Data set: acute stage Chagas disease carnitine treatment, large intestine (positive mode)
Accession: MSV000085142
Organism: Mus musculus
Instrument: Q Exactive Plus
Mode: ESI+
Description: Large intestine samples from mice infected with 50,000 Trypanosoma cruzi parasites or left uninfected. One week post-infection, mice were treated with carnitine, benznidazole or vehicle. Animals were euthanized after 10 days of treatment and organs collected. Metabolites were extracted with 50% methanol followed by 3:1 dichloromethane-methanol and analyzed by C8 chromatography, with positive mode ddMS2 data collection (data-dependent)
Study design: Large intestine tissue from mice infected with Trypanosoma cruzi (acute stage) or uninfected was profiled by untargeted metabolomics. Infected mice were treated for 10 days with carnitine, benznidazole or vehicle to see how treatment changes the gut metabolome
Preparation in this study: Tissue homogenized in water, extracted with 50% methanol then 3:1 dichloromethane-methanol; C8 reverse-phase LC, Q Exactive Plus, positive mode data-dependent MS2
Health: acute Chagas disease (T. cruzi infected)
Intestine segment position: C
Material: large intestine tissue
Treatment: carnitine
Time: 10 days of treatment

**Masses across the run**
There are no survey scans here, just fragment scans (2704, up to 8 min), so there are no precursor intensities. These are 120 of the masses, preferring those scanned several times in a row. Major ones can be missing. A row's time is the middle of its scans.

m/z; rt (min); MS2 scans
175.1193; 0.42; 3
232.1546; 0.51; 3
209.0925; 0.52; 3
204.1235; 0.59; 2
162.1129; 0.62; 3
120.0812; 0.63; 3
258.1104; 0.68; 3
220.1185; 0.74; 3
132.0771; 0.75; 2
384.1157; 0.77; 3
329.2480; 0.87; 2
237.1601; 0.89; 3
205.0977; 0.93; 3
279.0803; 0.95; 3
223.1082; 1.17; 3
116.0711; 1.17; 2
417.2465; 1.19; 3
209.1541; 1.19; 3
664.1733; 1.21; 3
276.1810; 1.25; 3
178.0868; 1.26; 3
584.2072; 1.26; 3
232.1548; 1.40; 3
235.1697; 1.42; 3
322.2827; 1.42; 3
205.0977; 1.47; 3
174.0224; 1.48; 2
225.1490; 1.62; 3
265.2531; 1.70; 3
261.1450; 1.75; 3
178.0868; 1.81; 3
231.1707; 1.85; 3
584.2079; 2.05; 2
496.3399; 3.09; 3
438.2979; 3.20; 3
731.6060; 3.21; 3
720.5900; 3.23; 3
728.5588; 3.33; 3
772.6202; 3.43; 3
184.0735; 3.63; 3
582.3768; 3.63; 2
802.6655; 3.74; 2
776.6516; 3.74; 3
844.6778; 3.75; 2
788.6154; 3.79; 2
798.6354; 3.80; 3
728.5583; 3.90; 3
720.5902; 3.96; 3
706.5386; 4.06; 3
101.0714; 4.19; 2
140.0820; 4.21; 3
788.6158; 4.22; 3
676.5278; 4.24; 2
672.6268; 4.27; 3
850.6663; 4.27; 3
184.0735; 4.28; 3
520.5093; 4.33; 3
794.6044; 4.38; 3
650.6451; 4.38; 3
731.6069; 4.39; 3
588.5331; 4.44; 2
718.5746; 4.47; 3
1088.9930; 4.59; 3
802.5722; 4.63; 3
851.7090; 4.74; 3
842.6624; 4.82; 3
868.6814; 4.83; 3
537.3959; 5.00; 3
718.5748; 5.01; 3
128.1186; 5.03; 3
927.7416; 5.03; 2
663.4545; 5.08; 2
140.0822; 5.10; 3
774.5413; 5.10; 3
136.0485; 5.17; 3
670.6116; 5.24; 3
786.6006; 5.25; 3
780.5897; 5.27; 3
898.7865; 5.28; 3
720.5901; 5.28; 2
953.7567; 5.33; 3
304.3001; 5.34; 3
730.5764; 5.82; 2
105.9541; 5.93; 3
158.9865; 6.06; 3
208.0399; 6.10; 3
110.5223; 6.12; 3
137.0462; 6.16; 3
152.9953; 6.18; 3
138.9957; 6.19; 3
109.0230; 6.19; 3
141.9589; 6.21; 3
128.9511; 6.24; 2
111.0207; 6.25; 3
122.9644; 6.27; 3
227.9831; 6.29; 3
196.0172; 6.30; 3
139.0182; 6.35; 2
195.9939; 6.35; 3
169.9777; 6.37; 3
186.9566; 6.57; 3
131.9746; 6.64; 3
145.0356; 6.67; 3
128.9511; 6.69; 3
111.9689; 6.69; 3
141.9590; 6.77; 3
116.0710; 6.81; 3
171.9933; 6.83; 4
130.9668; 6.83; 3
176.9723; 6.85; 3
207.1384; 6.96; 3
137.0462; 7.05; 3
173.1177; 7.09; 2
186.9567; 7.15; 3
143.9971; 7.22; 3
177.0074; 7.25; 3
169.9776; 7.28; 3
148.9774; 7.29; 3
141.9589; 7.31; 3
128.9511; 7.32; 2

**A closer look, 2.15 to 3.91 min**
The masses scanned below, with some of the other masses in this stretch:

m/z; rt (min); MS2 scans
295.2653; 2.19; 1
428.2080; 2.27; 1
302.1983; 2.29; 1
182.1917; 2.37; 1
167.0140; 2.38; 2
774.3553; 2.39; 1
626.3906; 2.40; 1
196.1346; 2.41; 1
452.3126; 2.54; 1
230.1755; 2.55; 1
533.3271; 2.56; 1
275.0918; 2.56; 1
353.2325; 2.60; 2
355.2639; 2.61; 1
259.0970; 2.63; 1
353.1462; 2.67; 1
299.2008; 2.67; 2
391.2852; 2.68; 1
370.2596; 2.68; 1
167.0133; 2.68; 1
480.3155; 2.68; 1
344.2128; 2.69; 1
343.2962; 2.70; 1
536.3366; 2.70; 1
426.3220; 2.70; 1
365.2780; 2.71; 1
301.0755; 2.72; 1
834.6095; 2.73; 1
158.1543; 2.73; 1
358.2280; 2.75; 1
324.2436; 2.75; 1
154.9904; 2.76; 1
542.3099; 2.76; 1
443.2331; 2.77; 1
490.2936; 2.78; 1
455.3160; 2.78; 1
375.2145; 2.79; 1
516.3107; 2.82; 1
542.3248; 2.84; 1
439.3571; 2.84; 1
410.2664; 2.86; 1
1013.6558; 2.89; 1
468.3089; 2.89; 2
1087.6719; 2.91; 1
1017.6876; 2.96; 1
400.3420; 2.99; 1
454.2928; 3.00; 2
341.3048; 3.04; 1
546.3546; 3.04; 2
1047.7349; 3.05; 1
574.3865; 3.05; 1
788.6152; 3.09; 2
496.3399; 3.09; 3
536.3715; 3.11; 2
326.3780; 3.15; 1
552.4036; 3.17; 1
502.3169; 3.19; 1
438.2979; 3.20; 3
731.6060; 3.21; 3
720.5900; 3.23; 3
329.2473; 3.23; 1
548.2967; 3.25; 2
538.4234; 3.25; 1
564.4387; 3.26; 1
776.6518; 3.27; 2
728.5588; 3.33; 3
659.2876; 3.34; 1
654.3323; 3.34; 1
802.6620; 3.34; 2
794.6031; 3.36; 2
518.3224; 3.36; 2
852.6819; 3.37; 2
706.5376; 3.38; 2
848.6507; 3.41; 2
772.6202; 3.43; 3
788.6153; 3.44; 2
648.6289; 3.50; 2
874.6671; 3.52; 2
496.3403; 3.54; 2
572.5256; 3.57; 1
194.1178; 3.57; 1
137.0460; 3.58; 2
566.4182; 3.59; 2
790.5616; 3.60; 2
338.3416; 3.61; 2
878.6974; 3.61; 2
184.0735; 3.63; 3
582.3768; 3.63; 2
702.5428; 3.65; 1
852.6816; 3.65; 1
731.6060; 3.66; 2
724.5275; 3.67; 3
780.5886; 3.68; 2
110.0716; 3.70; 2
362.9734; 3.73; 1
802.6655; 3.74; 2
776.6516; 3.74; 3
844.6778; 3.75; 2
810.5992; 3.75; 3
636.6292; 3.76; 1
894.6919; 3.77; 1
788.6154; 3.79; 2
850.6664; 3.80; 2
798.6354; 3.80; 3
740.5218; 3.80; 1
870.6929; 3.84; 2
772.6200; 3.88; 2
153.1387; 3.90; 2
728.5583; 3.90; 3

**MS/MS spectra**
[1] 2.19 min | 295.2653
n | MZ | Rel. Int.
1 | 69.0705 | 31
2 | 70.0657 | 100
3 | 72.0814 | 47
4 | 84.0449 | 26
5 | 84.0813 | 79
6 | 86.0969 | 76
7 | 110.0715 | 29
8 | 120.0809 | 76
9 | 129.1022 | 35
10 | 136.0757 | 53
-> Fragments with one fitting formula: 86.0969 C5H12N+, 84.0813 C5H10N+, 84.0449 C4H6NO+, 72.0814 C4H10N+, 70.0657 C4H8N+, 69.0705 C5H9+. Commonly read as 86.0969 (leucine or isoleucine immonium), 84.0813 (lysine or pipecolate immonium), 84.0449 (glutamate or glutamine fragment), though other structures fit. Formula: undetermined. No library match.

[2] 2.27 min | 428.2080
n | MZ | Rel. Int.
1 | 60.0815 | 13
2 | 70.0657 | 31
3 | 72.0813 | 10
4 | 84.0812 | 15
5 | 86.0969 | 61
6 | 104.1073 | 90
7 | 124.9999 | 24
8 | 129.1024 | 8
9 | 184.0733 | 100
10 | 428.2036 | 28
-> Fragments with one fitting formula: 104.1073 C5H14NO+, 86.0969 C5H12N+, 84.0812 C5H10N+, 72.0813 C4H10N+, 70.0657 C4H8N+, 60.0815 C3H10N+. Commonly read as 104.1073 (choline), 70.0657 (proline immonium), though other structures fit. Formula: undetermined. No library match.

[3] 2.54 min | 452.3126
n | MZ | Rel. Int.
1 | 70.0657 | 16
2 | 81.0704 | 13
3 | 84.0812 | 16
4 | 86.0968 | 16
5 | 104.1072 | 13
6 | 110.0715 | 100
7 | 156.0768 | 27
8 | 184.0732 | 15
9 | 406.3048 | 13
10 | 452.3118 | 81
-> Formula only (level 4): C24H41N3O5, [M+H]+.
Peak formulas, by exact mass: 70.0657 C4H8N+; 81.0704 C6H9+; 84.0812 C5H10N+; 86.0968 C5H12N+; 104.1072 C5H14NO+; 110.0715 C5H8N3+; 156.0768 C6H10N3O2+; 452.3118 C24H42N3O5+ (precursor)

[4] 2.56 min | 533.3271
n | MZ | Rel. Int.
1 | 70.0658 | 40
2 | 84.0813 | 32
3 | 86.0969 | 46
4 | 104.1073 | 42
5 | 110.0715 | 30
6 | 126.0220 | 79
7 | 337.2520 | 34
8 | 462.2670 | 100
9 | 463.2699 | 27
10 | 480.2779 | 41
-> C26H45NO7S, [M+NH4]+: Taurocholic acid or an isomer (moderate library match). CC(CCC(=O)NCCS(=O)(=O)O)C1CCC2C3C(O)CC4CC(O)CCC4(C)C3CC(O)C12C. Compound class: Steroids and steroid derivatives.
Peak formulas, by exact mass: 126.0220 C2H8NO3S+; 462.2670 C26H40NO4S+; 480.2779 C26H42NO5S+ (2 H2O + NH3 lost)

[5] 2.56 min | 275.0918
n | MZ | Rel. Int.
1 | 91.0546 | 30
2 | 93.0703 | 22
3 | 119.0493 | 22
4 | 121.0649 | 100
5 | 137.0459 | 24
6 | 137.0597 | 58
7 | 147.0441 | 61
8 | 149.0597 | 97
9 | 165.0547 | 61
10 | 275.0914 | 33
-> Ion C15H15O5+, likely [M+H]+ of C15H14O5; structure open.
Peak formulas, by exact mass: 91.0546 C7H7+; 93.0703 C7H9+; 119.0493 C8H7O+; 121.0649 C8H9O+; 137.0597 C8H9O2+; 147.0441 C9H7O2+; 149.0597 C9H9O2+; 165.0547 C9H9O3+; 275.0914 C15H15O5+ (precursor)
Ranked candidates for C15H14O5 [M+H]+: 3'-Hydroxy-O-desmethylangolensin, CC(C(=O)c1ccc(O)c(O)c1O)c1ccc(O)cc1 13%; 5'-Hydroxy-O-desmethylangolensin, CC(C(=O)c1cc(O)c(O)cc1O)c1ccc(O)cc1 8%; 6'-Hydroxy-O-desmethylangolensin, CC(C(=O)c1c(O)cc(O)cc1O)c1ccc(O)cc1 5%; not listed 74%

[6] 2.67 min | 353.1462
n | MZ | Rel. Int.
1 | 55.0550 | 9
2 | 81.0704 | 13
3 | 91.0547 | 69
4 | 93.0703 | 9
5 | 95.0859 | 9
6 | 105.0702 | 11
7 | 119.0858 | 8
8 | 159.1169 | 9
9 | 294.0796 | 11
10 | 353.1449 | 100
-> The ion is C25H22P+.

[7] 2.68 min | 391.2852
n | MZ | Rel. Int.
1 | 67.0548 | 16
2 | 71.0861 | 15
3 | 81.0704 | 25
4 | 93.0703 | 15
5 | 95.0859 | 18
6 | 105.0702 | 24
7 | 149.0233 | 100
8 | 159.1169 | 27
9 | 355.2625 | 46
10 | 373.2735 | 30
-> The ion is C24H39O4+. This scan alone may not settle the call.
Peak formulas, by exact mass: 67.0548 C5H7+; 71.0861 C5H11+; 81.0704 C6H9+; 93.0703 C7H9+; 95.0859 C7H11+; 105.0702 C8H9+; 149.0233 C8H5O3+; 159.1169 C12H15+; 355.2625 C24H35O2+ (2 H2O lost); 373.2735 C24H37O3+ (H2O lost)

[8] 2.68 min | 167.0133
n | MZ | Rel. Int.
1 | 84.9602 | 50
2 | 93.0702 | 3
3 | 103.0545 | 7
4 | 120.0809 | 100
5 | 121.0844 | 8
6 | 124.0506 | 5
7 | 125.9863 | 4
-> Reads as inorganic or metal-containing ion. This scan alone may not settle the call.

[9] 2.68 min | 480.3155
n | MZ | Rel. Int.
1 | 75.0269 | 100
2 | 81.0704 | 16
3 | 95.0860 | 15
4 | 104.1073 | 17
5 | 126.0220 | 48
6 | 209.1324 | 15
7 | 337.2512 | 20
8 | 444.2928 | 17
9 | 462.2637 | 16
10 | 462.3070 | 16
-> Ion formula probably C27H46NO4S+. Likely class: Steroids and steroid derivatives. This scan alone may not settle the call.
Peak formulas, by exact mass: 75.0269 C3H7S+; 81.0704 C6H9+; 95.0860 C7H11+; 104.1073 C5H14NO+; 126.0220 C2H8NO3S+; 209.1324 C16H17+; 444.2928 C27H42NO2S+ (2 H2O lost)

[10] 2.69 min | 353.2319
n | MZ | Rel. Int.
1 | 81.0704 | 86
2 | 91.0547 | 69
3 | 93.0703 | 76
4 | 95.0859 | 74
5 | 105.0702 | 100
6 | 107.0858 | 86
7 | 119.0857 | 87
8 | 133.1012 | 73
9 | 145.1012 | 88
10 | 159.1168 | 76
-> Formula candidates: C20H33O5+, score 0.81. If C20H33O5+: assigned product ions: 159.1168 C12H15+, 145.1012 C11H13+, 133.1012 C10H13+, 119.0857 C9H11+, 107.0858 C8H11+, 105.0702 C8H9+, 95.0859 C7H11+, 93.0703 C7H9+, 91.0547 C7H7+, 81.0704 C6H9+. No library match.

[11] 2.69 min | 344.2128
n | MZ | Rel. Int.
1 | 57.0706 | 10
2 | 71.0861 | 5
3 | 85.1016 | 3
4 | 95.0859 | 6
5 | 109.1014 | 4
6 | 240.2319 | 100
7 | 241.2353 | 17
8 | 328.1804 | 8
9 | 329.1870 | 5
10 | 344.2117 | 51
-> Ion formula probably C23H26N3+. This scan alone may not settle the call. Much of the strong signal is not assigned to this ion.

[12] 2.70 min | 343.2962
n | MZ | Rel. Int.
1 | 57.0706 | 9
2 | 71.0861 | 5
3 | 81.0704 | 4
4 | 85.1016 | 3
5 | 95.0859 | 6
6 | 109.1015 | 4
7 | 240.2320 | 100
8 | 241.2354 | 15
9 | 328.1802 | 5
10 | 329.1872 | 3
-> [M+H]+, C19H38N2O3, CCCCCCCCCCCC(=O)NCCC[N+](C)(C)CC(=O)[O-], Lauramidopropyl betaine [level 2] Chain, branch and double-bond positions are not determined. (Organic acids and derivatives / Carboxylic acids and derivatives).
Peak formulas, by exact mass: 57.0706 C4H9+; 71.0861 C5H11+; 81.0704 C6H9+; 85.1016 C6H13+; 95.0859 C7H11+; 109.1015 C8H13+; 240.2320 C15H30NO+

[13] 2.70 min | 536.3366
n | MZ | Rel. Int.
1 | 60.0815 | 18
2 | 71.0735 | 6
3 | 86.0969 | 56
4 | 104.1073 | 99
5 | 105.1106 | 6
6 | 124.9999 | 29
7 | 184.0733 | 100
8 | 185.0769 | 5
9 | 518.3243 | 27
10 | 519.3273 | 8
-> Ion C26H51NO8P+, likely [M+H]+ of C26H50NO8P; structure open. Likely class: Glycerophospholipids.
Peak formulas, by exact mass: 60.0815 C3H10N+; 86.0969 C5H12N+; 104.1073 C5H14NO+; 124.9999 C2H6O4P+; 184.0733 C5H15NO4P+; 518.3243 C26H49NO7P+ (H2O lost)

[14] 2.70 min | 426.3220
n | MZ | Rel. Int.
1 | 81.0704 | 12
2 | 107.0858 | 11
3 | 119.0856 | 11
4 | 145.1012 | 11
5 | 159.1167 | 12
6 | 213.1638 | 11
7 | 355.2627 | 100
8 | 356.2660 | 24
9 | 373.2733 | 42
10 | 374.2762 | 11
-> C24H40O5, seen as [M+NH4]+. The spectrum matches cholic acid, CC(CCC(=O)O)C1CCC2C3C(O)CC4CC(O)CCC4(C)C3CC(O)C12C (MSI level 2). Regioisomers cannot be ruled out by MS2. Class: Steroids and steroid derivatives.
Peak formulas, by exact mass: 81.0704 C6H9+; 107.0858 C8H11+; 119.0856 C9H11+; 145.1012 C11H13+; 159.1167 C12H15+; 213.1638 C16H21+; 355.2627 C24H35O2+; 373.2733 C24H37O3+ (2 H2O + NH3 lost)

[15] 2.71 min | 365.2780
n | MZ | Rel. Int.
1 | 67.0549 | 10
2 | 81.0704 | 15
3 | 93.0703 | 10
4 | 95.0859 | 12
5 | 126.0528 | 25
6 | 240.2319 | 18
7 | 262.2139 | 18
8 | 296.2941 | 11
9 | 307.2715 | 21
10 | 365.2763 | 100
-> Appears at about the same time as scan 12, and the two masses fit one molecule, C19H38N2O3, as [M+H]+ there and [M+Na]+ here. [M+Na]+ of C19H38N2O3; probably Lauramidopropyl betaine, CCCCCCCCCCCC(=O)NCCC[N+](C)(C)CC(=O)[O-] or a near isomer.
Peak formulas, by exact mass: 67.0549 C5H7+; 81.0704 C6H9+; 93.0703 C7H9+; 95.0859 C7H11+; 126.0528 C4H9NNaO2+; 240.2319 C15H30NO+; 262.2139 C15H29NNaO+; 307.2715 C17H36N2NaO+ (C2H2O2 lost); 365.2763 C19H38N2NaO3+ (precursor)

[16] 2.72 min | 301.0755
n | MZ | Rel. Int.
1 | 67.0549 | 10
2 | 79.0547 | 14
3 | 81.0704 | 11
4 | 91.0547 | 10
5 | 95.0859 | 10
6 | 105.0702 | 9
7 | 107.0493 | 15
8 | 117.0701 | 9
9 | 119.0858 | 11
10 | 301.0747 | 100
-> Fragments with one fitting formula: 119.0858 C9H11+, 117.0701 C9H9+, 107.0493 C7H7O+, 105.0702 C8H9+, 95.0859 C7H11+, 91.0547 C7H7+, 81.0704 C6H9+, 79.0547 C6H7+, 67.0549 C5H7+. Commonly read as 91.0547 (benzyl or tropylium), though other structures fit. Formula candidates: C14H13N4O2S+, score 0.47; C13H17O6S+, score 0.14. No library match.

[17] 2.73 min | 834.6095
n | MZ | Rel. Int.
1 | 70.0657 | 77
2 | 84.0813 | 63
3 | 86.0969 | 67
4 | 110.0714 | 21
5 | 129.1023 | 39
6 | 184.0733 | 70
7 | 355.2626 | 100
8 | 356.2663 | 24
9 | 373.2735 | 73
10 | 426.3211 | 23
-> Appears at about the same time as scan 14, and the two masses fit one molecule, C24H40O5, as [M+NH4]+ there and [2M+NH4]+ here. Without that clue: Fragments with one fitting formula: 110.0714 C5H8N3+, 86.0969 C5H12N+, 84.0813 C5H10N+, 70.0657 C4H8N+. Commonly read as 110.0714 (histidine immonium), 84.0813 (lysine or pipecolate immonium), 70.0657 (proline immonium), though other structures fit. Formula: undetermined. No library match.

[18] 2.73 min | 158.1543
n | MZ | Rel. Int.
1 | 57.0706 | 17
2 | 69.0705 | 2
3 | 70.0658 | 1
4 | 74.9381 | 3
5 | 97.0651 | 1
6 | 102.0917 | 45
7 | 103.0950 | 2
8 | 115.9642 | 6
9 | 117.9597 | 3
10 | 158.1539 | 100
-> Ion C9H20NO+, likely [M+H]+ of C9H19NO; structure open.
Peak formulas, by exact mass: 57.0706 C4H9+; 102.0917 C5H12NO+ (C4H8 lost); 158.1539 C9H20NO+ (precursor)

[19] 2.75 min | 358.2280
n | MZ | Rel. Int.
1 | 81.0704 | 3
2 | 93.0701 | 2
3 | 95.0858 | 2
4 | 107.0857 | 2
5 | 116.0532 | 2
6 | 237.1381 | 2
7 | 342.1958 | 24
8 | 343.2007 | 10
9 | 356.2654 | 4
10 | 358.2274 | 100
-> Ion formula probably C24H28N3+.
Peak formulas, by exact mass: 81.0704 C6H9+; 93.0701 C7H9+; 95.0858 C7H11+; 107.0857 C8H11+; 342.1958 C23H24N3+ (CH4 lost); 358.2274 C24H28N3+ (precursor)

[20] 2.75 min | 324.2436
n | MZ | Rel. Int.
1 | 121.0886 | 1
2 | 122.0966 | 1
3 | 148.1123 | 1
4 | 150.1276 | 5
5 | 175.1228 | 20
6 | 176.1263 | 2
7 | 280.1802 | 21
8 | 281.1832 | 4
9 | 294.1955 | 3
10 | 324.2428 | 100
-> [M+H]+ of C21H29N3, probably 4-[4-(diethylamino)benzenecarboximidoyl]-N,N-diethylaniline, CCN(CC)c1ccc(C(=N)c2ccc(N(CC)CC)cc2)cc1. Likely class: Benzene and substituted derivatives.
Peak formulas, by exact mass: 122.0966 C8H12N+; 150.1276 C10H16N+; 175.1228 C11H15N2+; 280.1802 C18H22N3+ (C3H8 lost); 324.2428 C21H30N3+ (precursor)
Ranked candidates for C21H29N3 [M+H]+: 4-[4-(diethylamino)benzenecarboximidoyl]-N,N-diethylaniline, CCN(CC)c1ccc(C(=N)c2ccc(N(CC)CC)cc2)cc1 72%; 4-[[4-(diethylamino)phenyl]iminomethyl]-N,N-diethylaniline, CCN(CC)c1ccc(C=Nc2ccc(N(CC)CC)cc2)cc1 3%; not listed 25%

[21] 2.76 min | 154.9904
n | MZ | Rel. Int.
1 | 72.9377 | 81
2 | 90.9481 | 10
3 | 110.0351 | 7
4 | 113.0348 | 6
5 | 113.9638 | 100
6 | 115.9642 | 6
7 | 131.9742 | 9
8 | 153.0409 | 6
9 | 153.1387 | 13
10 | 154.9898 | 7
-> Reads as iron adduct ion (FeC4H7N2O+).

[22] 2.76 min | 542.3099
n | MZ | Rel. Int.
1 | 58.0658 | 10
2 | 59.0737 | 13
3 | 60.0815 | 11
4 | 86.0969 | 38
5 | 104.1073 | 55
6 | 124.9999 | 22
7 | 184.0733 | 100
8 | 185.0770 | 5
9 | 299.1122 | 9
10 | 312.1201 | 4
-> A weak lead: PC 16:0;O2, C24H48NO10P, [M+H]+.
Peak formulas, by exact mass: 58.0658 C3H8N+; 60.0815 C3H10N+; 86.0969 C5H12N+; 104.1073 C5H14NO+; 124.9999 C2H6O4P+; 184.0733 C5H15NO4P+; 312.1201 C11H23NO7P+

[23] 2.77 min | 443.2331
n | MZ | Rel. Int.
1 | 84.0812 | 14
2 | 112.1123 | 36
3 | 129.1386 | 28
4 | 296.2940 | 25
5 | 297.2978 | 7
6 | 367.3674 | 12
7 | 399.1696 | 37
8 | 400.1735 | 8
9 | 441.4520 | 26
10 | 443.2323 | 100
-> Ion formula probably C28H31N2O3+.
Peak formulas, by exact mass: 84.0812 C5H10N+; 112.1123 C7H14N+; 129.1386 C7H17N2+; 399.1696 C25H23N2O3+ (C3H8 lost); 443.2323 C28H31N2O3+ (precursor)

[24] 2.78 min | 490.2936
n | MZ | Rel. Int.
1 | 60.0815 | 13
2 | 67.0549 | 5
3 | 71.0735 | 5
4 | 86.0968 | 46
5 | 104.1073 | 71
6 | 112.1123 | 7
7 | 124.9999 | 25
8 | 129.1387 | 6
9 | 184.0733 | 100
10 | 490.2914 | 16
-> Likely the lipid LPC 16:3 (C24H44NO7P, [M+H]+).
Peak formulas, by exact mass: 60.0815 C3H10N+; 67.0549 C5H7+; 86.0968 C5H12N+; 104.1073 C5H14NO+; 112.1123 C7H14N+; 124.9999 C2H6O4P+; 184.0733 C5H15NO4P+; 490.2914 C24H45NO7P+ (precursor)

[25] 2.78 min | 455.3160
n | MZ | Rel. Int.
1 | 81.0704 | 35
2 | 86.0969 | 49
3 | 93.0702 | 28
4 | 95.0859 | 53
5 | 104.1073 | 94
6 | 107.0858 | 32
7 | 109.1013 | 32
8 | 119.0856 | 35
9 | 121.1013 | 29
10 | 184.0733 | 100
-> Fragments with one fitting formula: 121.1013 C9H13+, 119.0856 C9H11+, 109.1013 C8H13+, 107.0858 C8H11+, 104.1073 C5H14NO+, 95.0859 C7H11+, 93.0702 C7H9+, 86.0969 C5H12N+, 81.0704 C6H9+. Commonly read as 104.1073 (choline), though other structures fit. Formula: undetermined. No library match.

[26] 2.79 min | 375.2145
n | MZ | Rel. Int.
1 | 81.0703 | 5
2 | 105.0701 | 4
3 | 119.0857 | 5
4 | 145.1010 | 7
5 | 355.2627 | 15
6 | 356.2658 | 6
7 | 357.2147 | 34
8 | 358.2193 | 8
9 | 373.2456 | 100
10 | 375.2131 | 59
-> Ion formula probably C20H32NaO5+. Much of the strong signal is not assigned to this ion.

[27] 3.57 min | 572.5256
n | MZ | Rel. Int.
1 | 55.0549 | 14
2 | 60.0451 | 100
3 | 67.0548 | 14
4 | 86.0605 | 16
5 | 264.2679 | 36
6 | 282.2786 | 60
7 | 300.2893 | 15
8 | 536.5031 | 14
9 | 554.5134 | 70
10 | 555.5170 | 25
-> Ion C34H70NO5+, likely [M+H]+ of C34H69NO5; structure open. Likely class: Sphingolipids.
Peak formulas, by exact mass: 55.0549 C4H7+; 60.0451 C2H6NO+; 67.0548 C5H7+; 86.0605 C4H8NO+; 282.2786 C18H36NO+; 300.2893 C18H38NO2+; 536.5031 C34H66NO3+ (2 H2O lost); 554.5134 C34H68NO4+ (H2O lost)

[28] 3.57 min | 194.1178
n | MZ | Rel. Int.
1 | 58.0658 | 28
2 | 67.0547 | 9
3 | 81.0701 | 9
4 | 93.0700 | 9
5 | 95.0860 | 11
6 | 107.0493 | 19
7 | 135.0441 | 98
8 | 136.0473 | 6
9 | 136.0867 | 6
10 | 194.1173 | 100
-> The ion is C11H16NO2+.
Peak formulas, by exact mass: 58.0658 C3H8N+; 67.0547 C5H7+; 81.0701 C6H9+; 93.0700 C7H9+; 95.0860 C7H11+ (C4H5NO2 lost); 107.0493 C7H7O+ (C4H9NO lost); 135.0441 C8H7O2+ (C3H9N lost); 194.1173 C11H16NO2+ (precursor)
Ranked candidates for C11H16NO2 [M]+: (4-carboxyphenyl)methyl-trimethylazanium, C[N+](C)(C)Cc1ccc(C(=O)O)cc1 36%; not listed 64%

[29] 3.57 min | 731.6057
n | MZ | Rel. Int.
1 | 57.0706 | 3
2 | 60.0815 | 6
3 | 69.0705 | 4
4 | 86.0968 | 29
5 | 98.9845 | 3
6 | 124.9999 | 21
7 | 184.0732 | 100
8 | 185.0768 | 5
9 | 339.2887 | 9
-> Lipid: SM 36:1;O2 (C41H83N2O6P, [M+H]+). Sum composition; the individual chains are not resolved.
Peak formulas, by exact mass: 60.0815 C3H10N+; 86.0968 C5H12N+; 124.9999 C2H6O4P+; 184.0732 C5H15NO4P+; 339.2887 C21H39O3+

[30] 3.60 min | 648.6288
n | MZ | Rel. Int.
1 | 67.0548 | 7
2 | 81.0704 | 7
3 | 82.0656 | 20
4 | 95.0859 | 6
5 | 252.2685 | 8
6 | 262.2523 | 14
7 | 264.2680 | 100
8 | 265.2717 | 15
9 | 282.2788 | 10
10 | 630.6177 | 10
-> Lipid: Cer 18:1;O2/24:1 (C42H81NO3, [M+H]+).
Peak formulas, by exact mass: 67.0548 C5H7+; 81.0704 C6H9+; 82.0656 C5H8N+; 95.0859 C7H11+; 252.2685 C17H34N+; 264.2680 C18H34N+; 282.2788 C18H36NO+; 630.6177 C42H80NO2+ (H2O lost)

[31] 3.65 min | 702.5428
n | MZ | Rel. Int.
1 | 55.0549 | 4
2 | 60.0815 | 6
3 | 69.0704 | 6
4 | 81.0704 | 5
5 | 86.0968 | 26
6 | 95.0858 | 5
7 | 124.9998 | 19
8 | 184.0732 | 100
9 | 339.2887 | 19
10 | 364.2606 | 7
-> The ion is C39H77NO7P+. Likely class: Glycerophospholipids.
Peak formulas, by exact mass: 55.0549 C4H7+; 60.0815 C3H10N+; 69.0704 C5H9+; 81.0704 C6H9+; 86.0968 C5H12N+; 95.0858 C7H11+; 124.9998 C2H6O4P+; 184.0732 C5H15NO4P+; 339.2887 C21H39O3+; 364.2606 C18H39NO4P+

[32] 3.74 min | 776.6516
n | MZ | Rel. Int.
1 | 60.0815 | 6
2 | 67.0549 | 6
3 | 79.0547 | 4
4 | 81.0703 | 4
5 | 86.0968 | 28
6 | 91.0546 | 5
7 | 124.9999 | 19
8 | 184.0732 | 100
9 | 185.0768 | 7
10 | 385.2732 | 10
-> Lipid: PC O-36:0 (C44H90NO7P, [M+H]+).
Peak formulas, by exact mass: 60.0815 C3H10N+; 67.0549 C5H7+; 79.0547 C6H7+; 81.0703 C6H9+; 86.0968 C5H12N+; 91.0546 C7H7+; 124.9999 C2H6O4P+; 184.0732 C5H15NO4P+

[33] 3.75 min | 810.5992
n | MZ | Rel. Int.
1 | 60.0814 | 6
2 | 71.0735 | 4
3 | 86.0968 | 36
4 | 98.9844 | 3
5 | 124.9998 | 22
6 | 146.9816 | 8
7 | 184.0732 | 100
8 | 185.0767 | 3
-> Ion C46H85NO8P+, likely [M+H]+ of C46H84NO8P; structure open. Likely class: Glycerophospholipids.
Peak formulas, by exact mass: 60.0814 C3H10N+; 86.0968 C5H12N+; 124.9998 C2H6O4P+; 184.0732 C5H15NO4P+

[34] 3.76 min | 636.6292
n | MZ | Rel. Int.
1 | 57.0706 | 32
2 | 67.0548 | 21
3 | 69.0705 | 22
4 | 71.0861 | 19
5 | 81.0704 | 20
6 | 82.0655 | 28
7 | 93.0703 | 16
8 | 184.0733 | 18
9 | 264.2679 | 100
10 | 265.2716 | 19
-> Level 3: Cer 18:1;O2/23:0 | C41H81NO3 | [M+H]+.
Peak formulas, by exact mass: 57.0706 C4H9+; 67.0548 C5H7+; 69.0705 C5H9+; 71.0861 C5H11+; 81.0704 C6H9+; 82.0655 C5H8N+; 93.0703 C7H9+

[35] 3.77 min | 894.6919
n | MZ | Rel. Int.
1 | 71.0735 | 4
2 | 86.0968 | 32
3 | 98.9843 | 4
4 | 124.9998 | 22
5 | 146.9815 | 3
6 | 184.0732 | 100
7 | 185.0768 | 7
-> Ion C52H97NO8P+, likely [M+H]+ of C52H96NO8P; structure open. Likely class: Glycerophospholipids.
Peak formulas, by exact mass: 86.0968 C5H12N+; 124.9998 C2H6O4P+; 184.0732 C5H15NO4P+

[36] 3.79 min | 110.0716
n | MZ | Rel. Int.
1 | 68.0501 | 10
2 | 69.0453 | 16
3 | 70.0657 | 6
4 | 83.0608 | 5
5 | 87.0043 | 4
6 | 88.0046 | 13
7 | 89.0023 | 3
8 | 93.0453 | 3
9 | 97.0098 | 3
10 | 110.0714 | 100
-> The ion is C5H8N3+.
Peak formulas, by exact mass: 68.0501 C4H6N+ (CH2N2 lost); 69.0453 C3H5N2+ (C2H3N lost); 70.0657 C4H8N+ (CN2 lost); 83.0608 C4H7N2+ (HCN lost); 93.0453 C5H5N2+ (NH3 lost); 110.0714 C5H8N3+ (precursor)

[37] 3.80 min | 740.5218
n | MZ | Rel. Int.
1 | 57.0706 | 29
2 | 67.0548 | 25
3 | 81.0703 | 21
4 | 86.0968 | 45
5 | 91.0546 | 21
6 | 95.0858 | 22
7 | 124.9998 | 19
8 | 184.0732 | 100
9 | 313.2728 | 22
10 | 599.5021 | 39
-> The ion is C41H75NO8P+. Likely class: Glycerophospholipids.
Peak formulas, by exact mass: 57.0706 C4H9+; 67.0548 C5H7+; 81.0703 C6H9+; 86.0968 C5H12N+; 91.0546 C7H7+; 95.0858 C7H11+; 124.9998 C2H6O4P+; 184.0732 C5H15NO4P+; 599.5021 C39H67O4+

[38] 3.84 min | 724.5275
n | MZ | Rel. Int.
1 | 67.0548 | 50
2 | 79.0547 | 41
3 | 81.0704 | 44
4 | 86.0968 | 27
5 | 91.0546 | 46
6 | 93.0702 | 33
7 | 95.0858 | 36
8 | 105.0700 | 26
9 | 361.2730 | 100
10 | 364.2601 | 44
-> The ion is C41H75NO7P+. Likely class: Glycerophospholipids.
Peak formulas, by exact mass: 67.0548 C5H7+; 79.0547 C6H7+; 81.0704 C6H9+; 86.0968 C5H12N+; 91.0546 C7H7+; 93.0702 C7H9+; 95.0858 C7H11+; 105.0700 C8H9+; 361.2730 C23H37O3+; 364.2601 C22H36O4+•

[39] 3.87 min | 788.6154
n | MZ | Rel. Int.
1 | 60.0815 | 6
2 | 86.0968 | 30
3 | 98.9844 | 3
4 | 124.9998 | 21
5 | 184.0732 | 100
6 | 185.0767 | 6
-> Level 3: PC 36:1 | C44H86NO8P | [M+H]+. Only the total of carbons and double bonds is known.
Peak formulas, by exact mass: 60.0815 C3H10N+; 86.0968 C5H12N+; 124.9998 C2H6O4P+; 184.0732 C5H15NO4P+

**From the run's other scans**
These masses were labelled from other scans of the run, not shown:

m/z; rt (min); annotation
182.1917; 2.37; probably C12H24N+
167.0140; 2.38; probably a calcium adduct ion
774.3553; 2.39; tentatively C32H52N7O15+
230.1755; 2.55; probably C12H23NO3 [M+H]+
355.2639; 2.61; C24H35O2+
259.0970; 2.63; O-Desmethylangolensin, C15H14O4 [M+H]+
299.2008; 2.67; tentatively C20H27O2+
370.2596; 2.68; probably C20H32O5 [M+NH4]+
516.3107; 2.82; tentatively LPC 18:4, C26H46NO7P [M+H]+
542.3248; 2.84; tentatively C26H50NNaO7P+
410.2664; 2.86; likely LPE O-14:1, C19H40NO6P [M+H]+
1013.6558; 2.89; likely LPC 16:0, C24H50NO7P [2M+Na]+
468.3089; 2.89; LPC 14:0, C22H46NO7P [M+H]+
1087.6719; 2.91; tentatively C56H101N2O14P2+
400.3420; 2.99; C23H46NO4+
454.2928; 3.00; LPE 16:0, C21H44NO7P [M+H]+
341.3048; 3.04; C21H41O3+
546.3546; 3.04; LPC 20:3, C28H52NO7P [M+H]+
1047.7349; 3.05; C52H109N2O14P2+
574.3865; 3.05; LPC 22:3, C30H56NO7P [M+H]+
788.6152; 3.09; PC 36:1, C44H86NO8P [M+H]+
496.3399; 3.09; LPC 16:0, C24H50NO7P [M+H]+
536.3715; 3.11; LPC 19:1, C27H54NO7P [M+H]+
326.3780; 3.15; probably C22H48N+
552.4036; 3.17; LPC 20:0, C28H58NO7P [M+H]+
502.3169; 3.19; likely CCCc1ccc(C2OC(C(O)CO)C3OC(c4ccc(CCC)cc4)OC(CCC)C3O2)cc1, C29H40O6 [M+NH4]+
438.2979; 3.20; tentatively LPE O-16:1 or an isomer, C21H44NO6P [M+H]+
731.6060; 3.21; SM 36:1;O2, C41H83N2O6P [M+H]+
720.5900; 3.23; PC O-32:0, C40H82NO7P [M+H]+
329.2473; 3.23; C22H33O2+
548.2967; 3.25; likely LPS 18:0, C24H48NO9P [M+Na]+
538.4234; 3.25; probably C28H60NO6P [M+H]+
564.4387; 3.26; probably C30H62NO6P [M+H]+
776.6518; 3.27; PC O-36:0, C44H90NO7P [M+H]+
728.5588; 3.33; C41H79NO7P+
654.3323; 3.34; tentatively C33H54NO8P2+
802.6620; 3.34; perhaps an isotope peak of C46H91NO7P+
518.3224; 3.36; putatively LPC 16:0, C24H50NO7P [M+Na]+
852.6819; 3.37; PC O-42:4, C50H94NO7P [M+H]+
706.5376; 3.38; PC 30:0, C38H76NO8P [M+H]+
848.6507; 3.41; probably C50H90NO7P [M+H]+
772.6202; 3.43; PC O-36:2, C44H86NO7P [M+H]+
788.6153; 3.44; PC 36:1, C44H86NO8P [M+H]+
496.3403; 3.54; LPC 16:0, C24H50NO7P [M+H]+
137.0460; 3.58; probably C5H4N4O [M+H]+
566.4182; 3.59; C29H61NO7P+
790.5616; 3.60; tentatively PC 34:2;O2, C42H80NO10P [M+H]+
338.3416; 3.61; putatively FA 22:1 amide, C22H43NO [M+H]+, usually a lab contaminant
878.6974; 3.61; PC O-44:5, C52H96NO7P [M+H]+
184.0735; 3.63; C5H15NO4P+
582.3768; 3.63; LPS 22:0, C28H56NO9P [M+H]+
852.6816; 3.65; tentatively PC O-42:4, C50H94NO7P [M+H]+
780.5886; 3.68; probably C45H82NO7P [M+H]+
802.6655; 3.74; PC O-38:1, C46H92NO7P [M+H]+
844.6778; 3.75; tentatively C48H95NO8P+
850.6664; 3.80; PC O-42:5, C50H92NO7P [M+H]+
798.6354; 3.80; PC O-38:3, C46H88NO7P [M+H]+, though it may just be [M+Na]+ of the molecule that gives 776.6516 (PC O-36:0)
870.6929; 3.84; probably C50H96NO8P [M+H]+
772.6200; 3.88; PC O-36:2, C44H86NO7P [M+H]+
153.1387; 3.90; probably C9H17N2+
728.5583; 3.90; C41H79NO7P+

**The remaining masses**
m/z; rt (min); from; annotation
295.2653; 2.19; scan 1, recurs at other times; unassigned (perhaps background, or a peak's tail)
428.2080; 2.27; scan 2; unassigned
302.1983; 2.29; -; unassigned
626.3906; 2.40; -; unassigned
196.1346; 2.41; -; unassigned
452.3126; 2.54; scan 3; probably C24H41N3O5 [M+H]+
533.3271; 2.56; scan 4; tentatively Taurocholic acid or an isomer, C26H45NO7S [M+NH4]+
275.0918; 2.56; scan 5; probably C15H14O5 [M+H]+
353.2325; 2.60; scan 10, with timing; probably [M+H]+ of the molecule that gives 370.2596 (C20H32O5)
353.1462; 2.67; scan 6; probably C25H22P+
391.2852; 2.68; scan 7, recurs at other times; probably C24H39O4+ (perhaps background, or a peak's tail)
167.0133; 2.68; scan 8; probably an inorganic or metal-containing ion
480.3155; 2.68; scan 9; tentatively C27H46NO4S+
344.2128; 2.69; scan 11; tentatively C23H26N3+ (the spectrum may be mixed)
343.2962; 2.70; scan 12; putatively Lauramidopropyl betaine or an isomer, C19H38N2O3 [M+H]+, usually a lab contaminant
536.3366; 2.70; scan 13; probably C26H50NO8P [M+H]+
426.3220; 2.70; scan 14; putatively cholic acid, C24H40O5 [M+NH4]+
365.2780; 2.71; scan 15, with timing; probably [M+Na]+ of the molecule that gives 343.2962 (putatively Lauramidopropyl betaine or an isomer), usually a lab contaminant
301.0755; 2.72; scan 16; unassigned
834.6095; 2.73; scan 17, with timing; probably [2M+NH4]+ of the molecule that gives 426.3220 (putatively cholic acid)
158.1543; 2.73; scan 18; probably C9H19NO [M+H]+
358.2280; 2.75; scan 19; tentatively C24H28N3+
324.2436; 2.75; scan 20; likely 4-[4-(diethylamino)benzenecarboximidoyl]-N,N-diethylaniline, C21H29N3 [M+H]+, usually a lab contaminant
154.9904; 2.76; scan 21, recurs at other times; probably an iron adduct ion (perhaps background, or a peak's tail)
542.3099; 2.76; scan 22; tentatively PC 16:0;O2, C24H48NO10P [M+H]+
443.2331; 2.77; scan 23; tentatively C28H31N2O3+
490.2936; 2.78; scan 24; likely LPC 16:3, C24H44NO7P [M+H]+
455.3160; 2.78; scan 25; unassigned
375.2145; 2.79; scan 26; tentatively C20H32NaO5+ (the spectrum may be mixed)
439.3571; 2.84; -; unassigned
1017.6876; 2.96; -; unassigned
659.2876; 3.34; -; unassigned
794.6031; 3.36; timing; probably [M+Na]+ of the molecule that gives 772.6202 (PC O-36:2)
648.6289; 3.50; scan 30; Cer 18:1;O2/24:1, C42H81NO3 [M+H]+
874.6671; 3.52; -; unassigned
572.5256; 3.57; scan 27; probably C34H69NO5 [M+H]+
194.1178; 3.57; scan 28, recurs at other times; C11H16NO2+ (perhaps background, or a peak's tail)
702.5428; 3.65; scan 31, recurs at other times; C39H77NO7P+ (perhaps background, or a peak's tail)
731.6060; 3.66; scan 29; SM 36:1;O2, C41H83N2O6P [M+H]+
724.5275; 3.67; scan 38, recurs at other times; C41H75NO7P+ (perhaps background, or a peak's tail)
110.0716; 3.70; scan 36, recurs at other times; C5H8N3+ (perhaps background, or a peak's tail)
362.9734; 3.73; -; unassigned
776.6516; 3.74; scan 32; PC O-36:0, C44H90NO7P [M+H]+
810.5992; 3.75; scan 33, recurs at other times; probably C46H84NO8P [M+H]+ (perhaps background, or a peak's tail)
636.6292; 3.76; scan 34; Cer 18:1;O2/23:0, C41H81NO3 [M+H]+
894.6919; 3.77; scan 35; probably C52H96NO8P [M+H]+
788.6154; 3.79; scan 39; PC 36:1, C44H86NO8P [M+H]+
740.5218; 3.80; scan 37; C41H75NO8P+

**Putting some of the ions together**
- At 2.68 min, 2 masses probably come from one molecule, C20H32O5: 370.2596 [M+NH4]+ and 353.2325 [M+H]+.
- At 2.70 min, 2 masses probably come from one molecule, putatively Lauramidopropyl betaine or an isomer (C19H38N2O3), usually a lab contaminant: 343.2962 [M+H]+ and 365.2780 [M+Na]+.
- At 2.70 min, 2 masses probably come from one molecule, putatively cholic acid (C24H40O5): 426.3220 [M+NH4]+ and 834.6095 [2M+NH4]+.
- At 3.43 min, 2 masses probably come from one molecule, PC O-36:2 (C44H86NO7P): 772.6202 [M+H]+ and 794.6031 [M+Na]+.